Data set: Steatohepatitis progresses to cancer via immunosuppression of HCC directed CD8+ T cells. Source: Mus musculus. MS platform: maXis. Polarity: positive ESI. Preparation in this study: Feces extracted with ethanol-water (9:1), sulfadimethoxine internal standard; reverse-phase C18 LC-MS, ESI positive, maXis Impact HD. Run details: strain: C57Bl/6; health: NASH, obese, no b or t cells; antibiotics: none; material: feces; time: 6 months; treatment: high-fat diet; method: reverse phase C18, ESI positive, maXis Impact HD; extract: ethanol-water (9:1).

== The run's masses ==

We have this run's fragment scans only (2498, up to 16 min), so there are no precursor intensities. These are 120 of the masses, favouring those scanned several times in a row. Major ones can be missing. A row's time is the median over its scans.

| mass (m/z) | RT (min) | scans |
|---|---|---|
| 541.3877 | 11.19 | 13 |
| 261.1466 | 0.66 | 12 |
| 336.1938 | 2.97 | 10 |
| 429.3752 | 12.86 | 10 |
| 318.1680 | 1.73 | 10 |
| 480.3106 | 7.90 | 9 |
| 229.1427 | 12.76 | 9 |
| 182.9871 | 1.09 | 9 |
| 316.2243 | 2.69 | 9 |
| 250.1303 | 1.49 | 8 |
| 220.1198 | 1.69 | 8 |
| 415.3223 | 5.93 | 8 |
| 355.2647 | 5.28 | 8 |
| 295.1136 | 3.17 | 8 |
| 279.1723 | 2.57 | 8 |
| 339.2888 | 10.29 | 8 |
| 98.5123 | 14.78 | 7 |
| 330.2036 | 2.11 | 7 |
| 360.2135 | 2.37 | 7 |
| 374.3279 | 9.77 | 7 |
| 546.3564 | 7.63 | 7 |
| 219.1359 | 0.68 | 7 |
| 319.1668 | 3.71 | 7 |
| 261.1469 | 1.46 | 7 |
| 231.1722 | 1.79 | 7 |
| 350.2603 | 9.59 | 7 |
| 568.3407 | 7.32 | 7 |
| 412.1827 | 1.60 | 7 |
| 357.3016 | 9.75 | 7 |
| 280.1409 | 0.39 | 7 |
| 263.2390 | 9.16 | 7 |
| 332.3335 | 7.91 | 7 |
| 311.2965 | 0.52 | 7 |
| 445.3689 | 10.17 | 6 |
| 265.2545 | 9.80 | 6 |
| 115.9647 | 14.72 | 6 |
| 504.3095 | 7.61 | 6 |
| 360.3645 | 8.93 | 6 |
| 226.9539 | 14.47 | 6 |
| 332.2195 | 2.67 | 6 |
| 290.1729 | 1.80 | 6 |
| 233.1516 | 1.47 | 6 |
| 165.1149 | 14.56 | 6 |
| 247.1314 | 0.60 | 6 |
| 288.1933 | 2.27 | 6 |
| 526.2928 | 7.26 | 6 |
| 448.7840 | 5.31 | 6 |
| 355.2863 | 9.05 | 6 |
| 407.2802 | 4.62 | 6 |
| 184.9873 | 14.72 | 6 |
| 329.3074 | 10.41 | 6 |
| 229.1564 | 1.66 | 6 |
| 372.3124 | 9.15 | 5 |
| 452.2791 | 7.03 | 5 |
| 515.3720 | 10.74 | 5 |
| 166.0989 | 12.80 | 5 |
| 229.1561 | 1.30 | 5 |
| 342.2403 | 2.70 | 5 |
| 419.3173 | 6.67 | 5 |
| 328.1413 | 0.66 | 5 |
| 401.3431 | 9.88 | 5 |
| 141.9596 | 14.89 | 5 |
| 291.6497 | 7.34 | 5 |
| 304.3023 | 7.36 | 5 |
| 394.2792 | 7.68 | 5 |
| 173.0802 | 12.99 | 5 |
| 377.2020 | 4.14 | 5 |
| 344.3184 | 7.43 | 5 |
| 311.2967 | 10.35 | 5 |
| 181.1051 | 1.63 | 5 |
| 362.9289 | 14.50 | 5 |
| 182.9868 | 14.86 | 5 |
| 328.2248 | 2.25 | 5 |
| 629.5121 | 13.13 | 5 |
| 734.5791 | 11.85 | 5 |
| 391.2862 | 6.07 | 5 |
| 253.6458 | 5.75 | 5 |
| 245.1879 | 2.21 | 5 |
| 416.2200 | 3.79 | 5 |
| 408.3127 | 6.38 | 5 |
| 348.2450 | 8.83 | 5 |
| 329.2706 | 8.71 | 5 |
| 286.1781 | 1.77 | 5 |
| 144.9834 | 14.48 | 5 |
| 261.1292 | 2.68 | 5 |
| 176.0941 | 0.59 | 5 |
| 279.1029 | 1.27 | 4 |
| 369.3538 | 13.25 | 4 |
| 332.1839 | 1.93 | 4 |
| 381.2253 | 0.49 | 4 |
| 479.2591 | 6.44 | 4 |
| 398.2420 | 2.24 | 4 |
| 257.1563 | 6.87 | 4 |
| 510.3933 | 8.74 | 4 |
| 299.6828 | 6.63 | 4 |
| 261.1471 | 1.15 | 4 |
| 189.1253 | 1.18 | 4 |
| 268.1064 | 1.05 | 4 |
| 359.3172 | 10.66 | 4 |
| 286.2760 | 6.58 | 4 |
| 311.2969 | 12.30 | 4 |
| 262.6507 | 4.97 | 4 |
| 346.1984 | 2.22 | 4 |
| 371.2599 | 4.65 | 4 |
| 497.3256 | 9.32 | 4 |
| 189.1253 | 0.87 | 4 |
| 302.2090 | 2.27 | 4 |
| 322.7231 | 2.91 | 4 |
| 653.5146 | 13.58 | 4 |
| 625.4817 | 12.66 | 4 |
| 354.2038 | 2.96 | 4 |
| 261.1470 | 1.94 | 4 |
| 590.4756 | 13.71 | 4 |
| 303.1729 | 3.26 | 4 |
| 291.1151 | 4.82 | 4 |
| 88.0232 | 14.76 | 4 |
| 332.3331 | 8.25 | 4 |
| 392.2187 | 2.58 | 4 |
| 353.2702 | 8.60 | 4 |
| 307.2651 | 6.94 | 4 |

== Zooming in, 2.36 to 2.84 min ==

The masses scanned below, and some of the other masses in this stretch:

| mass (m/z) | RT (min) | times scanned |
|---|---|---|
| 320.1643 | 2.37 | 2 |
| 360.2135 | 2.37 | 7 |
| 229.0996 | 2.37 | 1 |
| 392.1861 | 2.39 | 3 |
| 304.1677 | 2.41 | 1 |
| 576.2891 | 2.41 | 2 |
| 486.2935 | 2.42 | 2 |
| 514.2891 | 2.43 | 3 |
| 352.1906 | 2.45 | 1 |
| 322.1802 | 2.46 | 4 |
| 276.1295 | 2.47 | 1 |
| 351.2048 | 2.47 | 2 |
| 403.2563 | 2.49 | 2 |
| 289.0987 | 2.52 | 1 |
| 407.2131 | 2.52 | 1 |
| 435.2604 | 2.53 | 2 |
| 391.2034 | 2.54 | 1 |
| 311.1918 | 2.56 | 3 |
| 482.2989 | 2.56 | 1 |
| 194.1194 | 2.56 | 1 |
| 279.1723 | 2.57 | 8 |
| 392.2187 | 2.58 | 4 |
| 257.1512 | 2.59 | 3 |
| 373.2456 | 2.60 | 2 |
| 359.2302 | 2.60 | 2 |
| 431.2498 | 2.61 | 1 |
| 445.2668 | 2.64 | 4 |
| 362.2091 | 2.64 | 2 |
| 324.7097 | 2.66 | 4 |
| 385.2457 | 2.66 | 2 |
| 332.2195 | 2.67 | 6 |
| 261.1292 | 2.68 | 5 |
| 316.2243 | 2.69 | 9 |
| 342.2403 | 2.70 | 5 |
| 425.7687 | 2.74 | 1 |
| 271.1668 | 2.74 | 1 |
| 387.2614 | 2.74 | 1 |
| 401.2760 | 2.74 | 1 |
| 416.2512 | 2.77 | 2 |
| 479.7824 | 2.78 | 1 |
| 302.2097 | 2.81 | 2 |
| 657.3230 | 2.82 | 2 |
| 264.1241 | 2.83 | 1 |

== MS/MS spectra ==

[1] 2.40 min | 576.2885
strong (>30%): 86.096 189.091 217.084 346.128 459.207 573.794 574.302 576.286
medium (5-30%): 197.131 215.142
Small ions: 86.096 C5H12N+. Often a marker: 86.096 (leucine or isoleucine immonium); isomers are possible. Formula: undetermined. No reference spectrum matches.

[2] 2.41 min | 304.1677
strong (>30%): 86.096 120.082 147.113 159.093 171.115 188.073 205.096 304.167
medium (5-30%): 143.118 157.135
[M+H]+ of C16H21N3O3; probably Val-trp, CC(C)C(N)C(=O)NC(Cc1c[nH]c2ccccc12)C(=O)O or a near isomer.
Chance of each structure for C16H21N3O3 [M+H]+: 2-(2-aminopentanoylamino)-3-(1H-indol-3-yl)propanoic acid, CCCC(N)C(=O)NC(Cc1c[nH]c2ccccc12)C(=O)O, p=0.28; Val-trp, CC(C)C(N)C(=O)NC(Cc1c[nH]c2ccccc12)C(=O)O, p=0.28; tryptophylvaline, CC(C)C(NC(=O)C(N)Cc1c[nH]c2ccccc12)C(=O)O, p=0.03; something else, p=0.41
Peak assignments: 86.096: C5H12N+; 120.082: C8H10N+; 143.118: C7H15N2O+; 147.113: C6H15N2O2+; 157.135: C8H17N2O+; 159.093: C10H11N2+; 171.115: C8H15N2O2+; 188.073: C11H10NO2+; 304.167: C16H22N3O3+ (precursor)

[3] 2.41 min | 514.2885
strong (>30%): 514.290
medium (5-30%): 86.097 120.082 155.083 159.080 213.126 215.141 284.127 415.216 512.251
Ion C23H40N5O8+, likely [M+H]+ of C23H39N5O8; structure open. This scan alone may not settle the call.
Peak assignments: 86.097: C5H12N+; 120.082: C8H10N+; 155.083: C7H11N2O2+; 213.126: C10H17N2O3+; 215.141: C10H19N2O3+; 284.127: C12H18N3O5+; 514.290: C23H40N5O8+ (precursor)

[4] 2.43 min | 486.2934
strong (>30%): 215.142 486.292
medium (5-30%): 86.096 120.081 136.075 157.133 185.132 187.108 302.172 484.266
Ion C22H40N5O7+, likely [M+H]+ of C22H39N5O7; structure open. Likely class: Polypeptides. This scan alone may not settle the call.
Chance of each structure for C22H39N5O7 [M+H]+: CC(C)CC(N)C(=O)NC(C)C(=O)NC(CO)C(=O)N1CCCC1C(=O)NC(C(=O)O)C(C)C (in silico), p=0.08; CC(C)CC(NC(=O)C(C)N)C(=O)NC(CO)C(=O)N1CCCC1C(=O)NC(C(=O)O)C(C)C (in silico), p=0.03; something else, p=0.89
Peak assignments: 86.096: C5H12N+; 120.081: C8H10N+; 157.133: C8H17N2O+; 185.132: C14H17+; 187.108: C8H15N2O3+; 215.142: C10H19N2O3+; 302.172: C13H24N3O5+; 486.292: C22H40N5O7+ (precursor)

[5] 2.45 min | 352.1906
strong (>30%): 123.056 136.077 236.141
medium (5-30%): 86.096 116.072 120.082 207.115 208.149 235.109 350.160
Tentative composition C17H26N3O5+.
Peak assignments: 86.096: C5H12N+; 116.072: C5H10NO2+; 120.082: C8H10N+; 123.056: C6H7N2O+; 136.077: C8H10NO+; 207.115: C11H15N2O2+; 235.109: C12H15N2O3+; 236.141: C12H18N3O2+

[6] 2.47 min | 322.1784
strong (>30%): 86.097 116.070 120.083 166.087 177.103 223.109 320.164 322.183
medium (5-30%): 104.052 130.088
Tentative composition C16H24N3O4+.
Peak assignments: 86.097: C5H12N+; 116.070: C5H10NO2+; 130.088: C6H12NO2+; 166.087: C9H12NO2+; 177.103: C10H13N2O+; 223.109: C11H15N2O3+ loss of C5H9NO

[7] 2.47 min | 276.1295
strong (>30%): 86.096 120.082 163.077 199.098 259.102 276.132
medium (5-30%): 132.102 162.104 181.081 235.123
Small ions: 120.082 C8H10N+, 86.096 C5H12N+. Often a marker: 120.082 (phenylalanine immonium), 86.096 (leucine or isoleucine immonium); isomers are possible. Formula: undetermined. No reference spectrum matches.

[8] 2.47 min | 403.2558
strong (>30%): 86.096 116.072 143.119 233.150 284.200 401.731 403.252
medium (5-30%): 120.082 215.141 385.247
Ion C18H35N4O6+, likely [M+H]+ of C18H34N4O6; structure open.
Peak assignments: 86.096: C5H12N+; 116.072: C5H10NO2+; 120.082: C8H10N+; 143.119: C7H15N2O+; 215.141: C10H19N2O3+; 233.150: C10H21N2O4+; 284.200: C14H26N3O3+; 385.247: C18H33N4O5+ loss of H2O

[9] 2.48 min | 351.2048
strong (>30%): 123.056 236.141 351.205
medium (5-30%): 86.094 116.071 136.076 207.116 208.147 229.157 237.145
Tentative composition C17H27N4O4+.
Peak assignments: 116.071: C5H10NO2+; 123.056: C6H7N2O+; 136.076: C8H10NO+; 229.157: C11H21N2O3+; 236.141: C12H18N3O2+; 351.205: C17H27N4O4+ (precursor)

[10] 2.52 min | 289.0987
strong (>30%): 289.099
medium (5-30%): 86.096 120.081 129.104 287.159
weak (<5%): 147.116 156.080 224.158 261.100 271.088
Mass differences fit H2O to 271.088. Small ions: 120.081 C8H10N+, 86.096 C5H12N+. Often a marker: 120.081 (phenylalanine immonium), 86.096 (leucine or isoleucine immonium); isomers are possible. Formula: undetermined. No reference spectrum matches.

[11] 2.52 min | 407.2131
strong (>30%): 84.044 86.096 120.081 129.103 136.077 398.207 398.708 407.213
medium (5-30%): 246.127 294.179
Small ions: 86.096 C5H12N+. Often a marker: 86.096 (leucine or isoleucine immonium); isomers are possible. Formula: undetermined. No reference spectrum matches.

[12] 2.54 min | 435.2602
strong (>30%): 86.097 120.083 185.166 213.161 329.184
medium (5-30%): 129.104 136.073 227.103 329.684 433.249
Small ions: 129.104 C6H13N2O+, 86.097 C5H12N+. Often a marker: 86.097 (leucine or isoleucine immonium); isomers are possible. Formula: undetermined. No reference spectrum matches.

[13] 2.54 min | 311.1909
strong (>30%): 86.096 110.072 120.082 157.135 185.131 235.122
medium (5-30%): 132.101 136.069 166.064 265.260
Small ions: 120.082 C8H10N+, 86.096 C5H12N+. Often a marker: 120.082 (phenylalanine immonium), 86.096 (leucine or isoleucine immonium); isomers are possible. Formula: undetermined. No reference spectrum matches.

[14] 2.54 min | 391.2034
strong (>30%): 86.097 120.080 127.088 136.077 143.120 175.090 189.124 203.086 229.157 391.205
Ion C16H31N4O5S+, likely [M+H]+ of C16H30N4O5S; structure open.
Chance of each structure for C16H30N4O5S [M+H]+: CCC(C)C(NC(=O)CNC(=O)C(CCSC)NC(=O)C(C)N)C(=O)O (in silico), p=0.06; CCC(C)C(NC(=O)CNC(=O)C(CCSC)NC(=O)CCN)C(=O)O, p=0.06; something else, p=0.88
Peak assignments: 86.097: C5H12N+; 120.080: C8H10N+; 127.088: C6H11N2O+; 136.077: C8H10NO+; 143.120: C7H15N2O+; 175.090: C7H15N2OS+; 189.124: C8H17N2O3+; 229.157: C11H21N2O3+; 391.205: C16H31N4O5S+ (precursor)

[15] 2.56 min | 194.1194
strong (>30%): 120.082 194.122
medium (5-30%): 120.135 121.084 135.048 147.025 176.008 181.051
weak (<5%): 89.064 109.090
Small ions: 120.082 C8H10N+. Often a marker: 120.082 (phenylalanine immonium); isomers are possible. Tentative formulas, best first: C11H16NO2+, score 0.52. If right, neutral C11H15NO2, [M+H]+. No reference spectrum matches.

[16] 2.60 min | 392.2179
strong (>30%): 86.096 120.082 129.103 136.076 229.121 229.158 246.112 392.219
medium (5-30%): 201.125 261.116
Tentative composition C20H30N3O5+. This scan alone may not settle the call.
Chance of each structure for C20H29N3O5 [M+H]+: Tyr-Pro-Ile, CCC(C)C(NC(=O)C1CCCN1C(=O)C(N)Cc1ccc(O)cc1)C(=O)O, p=0.15; Tyr-Pro-Leu, CC(C)CC(NC(=O)C1CCCN1C(=O)C(N)Cc1ccc(O)cc1)C(=O)O, p=0.05; Leu-Tyr-Pro, CC(C)CC(N)C(=O)NC(Cc1ccc(O)cc1)C(=O)N1CCCC1C(=O)O, p=0.04; Tyr-Leu-Pro, CC(C)CC(NC(=O)C(N)Cc1ccc(O)cc1)C(=O)N1CCCC1C(=O)O, p=0.03; Ile-Tyr-Pro, CCC(C)C(N)C(=O)NC(Cc1ccc(O)cc1)C(=O)N1CCCC1C(=O)O, p=0.03; something else, p=0.70
Peak assignments: 86.096: C5H12N+; 120.082: C8H10N+; 129.103: C6H13N2O+; 136.076: C8H10NO+; 201.125: C9H17N2O3+; 229.121: C10H17N2O4+; 229.158: C11H21N2O3+; 246.112: C14H16NO3+; 392.219: C20H30N3O5+ (precursor)

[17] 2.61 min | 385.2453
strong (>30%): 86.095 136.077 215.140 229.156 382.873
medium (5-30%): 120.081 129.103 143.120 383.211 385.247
Ion C18H33N4O5+, likely [M+H]+ of C18H32N4O5; structure open.
Peak assignments: 86.095: C5H12N+; 120.081: C8H10N+; 129.103: C6H13N2O+; 136.077: C8H10NO+; 143.120: C7H15N2O+; 215.140: C10H19N2O3+; 229.156: C11H21N2O3+; 385.247: C18H33N4O5+ (precursor)

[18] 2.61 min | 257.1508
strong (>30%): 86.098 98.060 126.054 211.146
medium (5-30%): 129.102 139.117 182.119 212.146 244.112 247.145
Mass differences fit CH2O2 to 211.146, C2H5NO2 to 182.119. Tentative formulas, best first: C12H21N2O4+, score 0.81. If right, neutral C12H20N2O4, [M+H]+. Assuming C12H21N2O4+: assigned product ions: 211.146 C11H19N2O2+, 182.119 C10H16NO2+, 129.102 C6H13N2O+, 126.054 C6H8NO2+, 98.060 C5H8NO+, 86.098 C5H12N+. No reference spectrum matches.

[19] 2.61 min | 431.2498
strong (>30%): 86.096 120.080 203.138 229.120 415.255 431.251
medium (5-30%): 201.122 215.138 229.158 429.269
Ion C19H35N4O7+, likely [M+H]+ of C19H34N4O7; structure open. This scan alone may not settle the call.
Peak assignments: 86.096: C5H12N+; 120.080: C8H10N+; 203.138: C9H19N2O3+; 215.138: C10H19N2O3+; 229.120: C10H17N2O4+; 431.251: C19H35N4O7+ (precursor)

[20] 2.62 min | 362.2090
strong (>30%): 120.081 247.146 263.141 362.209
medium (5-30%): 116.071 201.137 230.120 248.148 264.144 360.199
[M+H]+ of C19H27N3O4; a weak lead is Val-Phe-Pro, CC(C)C(N)C(=O)NC(Cc1ccccc1)C(=O)N1CCCC1C(=O)O or something close to it. Likely class: Carboxylic acids and derivatives.
Peak assignments: 116.071: C5H10NO2+; 120.081: C8H10N+; 230.120: C14H16NO2+; 247.146: C14H19N2O2+; 263.141: C14H19N2O3+ loss of C5H9NO; 362.209: C19H28N3O4+ (precursor)

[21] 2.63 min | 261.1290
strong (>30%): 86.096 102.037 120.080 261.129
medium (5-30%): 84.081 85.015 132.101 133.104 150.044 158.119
Tentative composition C11H21N2O3S+. This scan alone may not settle the call.
Peak assignments: 84.081: C5H10N+; 86.096: C5H12N+; 102.037: C4H8NS+; 120.080: C8H10N+; 132.101: C6H14NO2+; 133.104: C7H17S+; 158.119: C8H16NO2+; 261.129: C11H21N2O3S+ (precursor)

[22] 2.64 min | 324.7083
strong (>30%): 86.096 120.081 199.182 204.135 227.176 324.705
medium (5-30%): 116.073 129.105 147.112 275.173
Small ions: 86.096 C5H12N+. Often a marker: 86.096 (leucine or isoleucine immonium); isomers are possible. Formula: undetermined. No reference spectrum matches.

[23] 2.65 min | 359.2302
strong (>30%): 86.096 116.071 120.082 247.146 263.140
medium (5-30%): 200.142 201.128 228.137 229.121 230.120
Tentative composition C16H31N4O5+.
Peak assignments: 86.096: C5H12N+; 116.071: C5H10NO2+; 120.082: C8H10N+; 201.128: C14H17O+; 229.121: C10H17N2O4+; 230.120: C14H16NO2+; 247.146: C14H19N2O2+; 263.140: C14H19N2O3+

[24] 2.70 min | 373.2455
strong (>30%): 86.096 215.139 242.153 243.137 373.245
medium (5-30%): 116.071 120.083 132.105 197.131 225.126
Ion C17H33N4O5+, likely [M+H]+ of C17H32N4O5; structure open.
Peak assignments: 86.096: C5H12N+; 116.071: C5H10NO2+; 120.083: C8H10N+; 197.131: C10H17N2O2+; 215.139: C10H19N2O3+; 225.126: C11H17N2O3+; 373.245: C17H33N4O5+ (precursor)

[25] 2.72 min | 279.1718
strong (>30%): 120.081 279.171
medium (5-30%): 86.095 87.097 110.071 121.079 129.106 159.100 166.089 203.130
Ion C15H23N2O3+, likely [M+H]+ of C15H22N2O3; structure open. Likely class: Carboxylic acids and derivatives.
Peak assignments: 120.081: C8H10N+; 166.089: C9H12NO2+; 279.171: C15H23N2O3+ (precursor)

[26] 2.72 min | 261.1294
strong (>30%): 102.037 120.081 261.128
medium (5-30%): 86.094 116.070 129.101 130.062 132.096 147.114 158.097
Tentative composition C11H21N2O3S+. This scan alone may not settle the call.
Peak assignments: 102.037: C4H8NS+; 116.070: C5H10NO2+; 120.081: C8H10N+; 147.114: C6H15N2O2+; 158.097: C11H12N+; 261.128: C11H21N2O3S+ (precursor)

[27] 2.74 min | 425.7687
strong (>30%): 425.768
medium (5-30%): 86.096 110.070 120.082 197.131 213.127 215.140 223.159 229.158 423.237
Small ions: 120.082 C8H10N+, 86.096 C5H12N+. Often a marker: 120.082 (phenylalanine immonium), 86.096 (leucine or isoleucine immonium); isomers are possible. Formula: undetermined. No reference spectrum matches.

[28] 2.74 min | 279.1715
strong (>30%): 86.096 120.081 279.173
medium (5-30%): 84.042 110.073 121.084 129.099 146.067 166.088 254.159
[M+H]+ of C15H22N2O3; a weak lead is H-Leu-Phe-OH, CC(C)CC(N)C(=O)NC(Cc1ccccc1)C(=O)O or something close to it. Likely class: Carboxylic acids and derivatives.
Chance of each structure for C15H22N2O3 [M+H]+: H-Leu-Phe-OH, CC(C)CC(N)C(=O)NC(Cc1ccccc1)C(=O)O, p=0.15; 2-(2-aminohexanoylamino)-3-phenylpropanoic acid, CCCCC(N)C(=O)NC(Cc1ccccc1)C(=O)O, p=0.05; H-Ile-Phe, CCC(C)C(N)C(=O)NC(Cc1ccccc1)C(=O)O, p=0.04; something else, p=0.76
Peak assignments: 86.096: C5H12N+; 120.081: C8H10N+; 166.088: C9H12NO2+; 279.173: C15H23N2O3+ (precursor)

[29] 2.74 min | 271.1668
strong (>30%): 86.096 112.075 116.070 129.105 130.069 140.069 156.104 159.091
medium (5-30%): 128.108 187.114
Tentative composition C13H23N2O4+. This scan alone may not settle the call.

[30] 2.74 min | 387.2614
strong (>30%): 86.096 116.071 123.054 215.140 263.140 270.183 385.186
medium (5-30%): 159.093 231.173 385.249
Tentative composition C18H35N4O5+. Another ion of the same compound would help confirm this.
Peak assignments: 86.096: C5H12N+; 116.071: C5H10NO2+; 159.093: C10H11N2+; 215.140: C10H19N2O3+; 231.173: C11H23N2O3+; 270.183: C13H24N3O3+

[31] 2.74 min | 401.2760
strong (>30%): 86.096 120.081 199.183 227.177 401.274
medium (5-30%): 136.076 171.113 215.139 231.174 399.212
Ion C19H37N4O5+, likely [M+H]+ of C19H36N4O5; structure open. This scan alone may not settle the call.
Peak assignments: 86.096: C5H12N+; 120.081: C8H10N+; 136.076: C8H10NO+; 171.113: C8H15N2O2+; 199.183: C11H23N2O+; 215.139: C10H19N2O3+; 227.177: C12H23N2O2+; 231.174: C16H23O+; 401.274: C19H37N4O5+ (precursor)

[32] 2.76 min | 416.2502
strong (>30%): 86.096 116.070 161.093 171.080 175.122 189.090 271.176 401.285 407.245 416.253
Small ions: 116.070 C5H10NO2+, 86.096 C5H12N+. Often a marker: 86.096 (leucine or isoleucine immonium); isomers are possible. Formula: undetermined. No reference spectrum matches.

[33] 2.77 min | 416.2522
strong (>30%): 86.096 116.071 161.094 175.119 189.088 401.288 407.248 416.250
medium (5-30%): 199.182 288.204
Small ions: 116.071 C5H10NO2+, 86.096 C5H12N+. Often a marker: 86.096 (leucine or isoleucine immonium); isomers are possible. Formula: undetermined. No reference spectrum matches.

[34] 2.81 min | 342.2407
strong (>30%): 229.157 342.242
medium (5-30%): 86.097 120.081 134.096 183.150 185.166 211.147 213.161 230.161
[M+H]+ of C17H31N3O4; probably diprotin A, CCC(C)C(N)C(=O)N1CCCC1C(=O)NC(C(=O)O)C(C)CC or a near isomer. Likely class: Carboxylic acids and derivatives.
Chance of each structure for C17H31N3O4 [M+H]+: diprotin A, CCC(C)C(N)C(=O)N1CCCC1C(=O)NC(C(=O)O)C(C)CC, p=0.31; Leu-Pro-Ile, CCC(C)C(NC(=O)C1CCCN1C(=O)C(N)CC(C)C)C(=O)O, p=0.06; Ile-Pro-Leu, CCC(C)C(N)C(=O)N1CCCC1C(=O)NC(CC(C)C)C(=O)O, p=0.04; Leu-Pro-Leu, CC(C)CC(N)C(=O)N1CCCC1C(=O)NC(CC(C)C)C(=O)O, p=0.03; something else, p=0.56
Peak assignments: 86.097: C5H12N+; 120.081: C8H10N+; 134.096: C9H12N+; 183.150: C10H19N2O+; 185.166: C10H21N2O+; 211.147: C11H19N2O2+; 213.161: C11H21N2O2+; 229.157: C11H21N2O3+; 342.242: C17H32N3O4+ (precursor)

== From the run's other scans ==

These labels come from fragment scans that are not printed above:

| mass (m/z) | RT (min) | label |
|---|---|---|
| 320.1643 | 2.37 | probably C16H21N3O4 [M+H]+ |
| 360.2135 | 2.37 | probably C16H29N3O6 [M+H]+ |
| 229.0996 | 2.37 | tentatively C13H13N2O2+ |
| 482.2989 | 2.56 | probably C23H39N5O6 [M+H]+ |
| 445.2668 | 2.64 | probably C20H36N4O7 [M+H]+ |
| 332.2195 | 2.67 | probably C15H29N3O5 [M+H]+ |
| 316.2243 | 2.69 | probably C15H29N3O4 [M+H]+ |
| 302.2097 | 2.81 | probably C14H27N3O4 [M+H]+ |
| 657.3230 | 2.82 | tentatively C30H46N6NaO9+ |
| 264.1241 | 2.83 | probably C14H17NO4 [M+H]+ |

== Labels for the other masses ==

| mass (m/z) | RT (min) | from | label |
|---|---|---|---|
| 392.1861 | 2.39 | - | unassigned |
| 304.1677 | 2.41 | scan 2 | likely Val-trp or an isomer, C16H21N3O3 [M+H]+ |
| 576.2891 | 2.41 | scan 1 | unassigned |
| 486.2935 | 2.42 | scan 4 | probably C22H39N5O7 [M+H]+ |
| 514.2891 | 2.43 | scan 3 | probably C23H39N5O8 [M+H]+ |
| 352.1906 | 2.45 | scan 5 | tentatively C17H26N3O5+ |
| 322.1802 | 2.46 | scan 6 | tentatively C16H24N3O4+ |
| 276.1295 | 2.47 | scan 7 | unassigned |
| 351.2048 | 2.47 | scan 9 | tentatively C17H27N4O4+ |
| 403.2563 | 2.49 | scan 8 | probably C18H34N4O6 [M+H]+ |
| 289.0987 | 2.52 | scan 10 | unassigned |
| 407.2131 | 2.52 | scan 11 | unassigned |
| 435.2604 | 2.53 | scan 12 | unassigned |
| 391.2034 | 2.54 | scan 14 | probably C16H30N4O5S [M+H]+ |
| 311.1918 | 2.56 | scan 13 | unassigned |
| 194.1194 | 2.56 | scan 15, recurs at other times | unassigned (perhaps background, or a peak's tail) |
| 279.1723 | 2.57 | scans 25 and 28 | tentatively H-Leu-Phe-OH or an isomer, C15H22N2O3 [M+H]+ |
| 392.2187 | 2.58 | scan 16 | tentatively C20H30N3O5+ |
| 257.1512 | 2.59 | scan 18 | unassigned |
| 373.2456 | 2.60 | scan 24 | probably C17H32N4O5 [M+H]+ |
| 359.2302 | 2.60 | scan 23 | tentatively C16H31N4O5+ |
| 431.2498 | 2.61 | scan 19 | probably C19H34N4O7 [M+H]+ |
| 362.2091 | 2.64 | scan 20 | tentatively Val-Phe-Pro or an isomer, C19H27N3O4 [M+H]+ |
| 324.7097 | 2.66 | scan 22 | unassigned |
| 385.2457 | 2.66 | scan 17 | probably C18H32N4O5 [M+H]+ |
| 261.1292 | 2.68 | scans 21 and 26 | tentatively C11H21N2O3S+ |
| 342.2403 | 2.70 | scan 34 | likely diprotin A or an isomer, C17H31N3O4 [M+H]+ |
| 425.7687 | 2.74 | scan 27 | unassigned |
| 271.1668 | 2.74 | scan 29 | tentatively C13H23N2O4+ |
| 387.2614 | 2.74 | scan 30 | tentatively C18H35N4O5+ |
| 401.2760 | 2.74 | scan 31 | probably C19H36N4O5 [M+H]+ |
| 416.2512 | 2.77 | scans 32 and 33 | unassigned |
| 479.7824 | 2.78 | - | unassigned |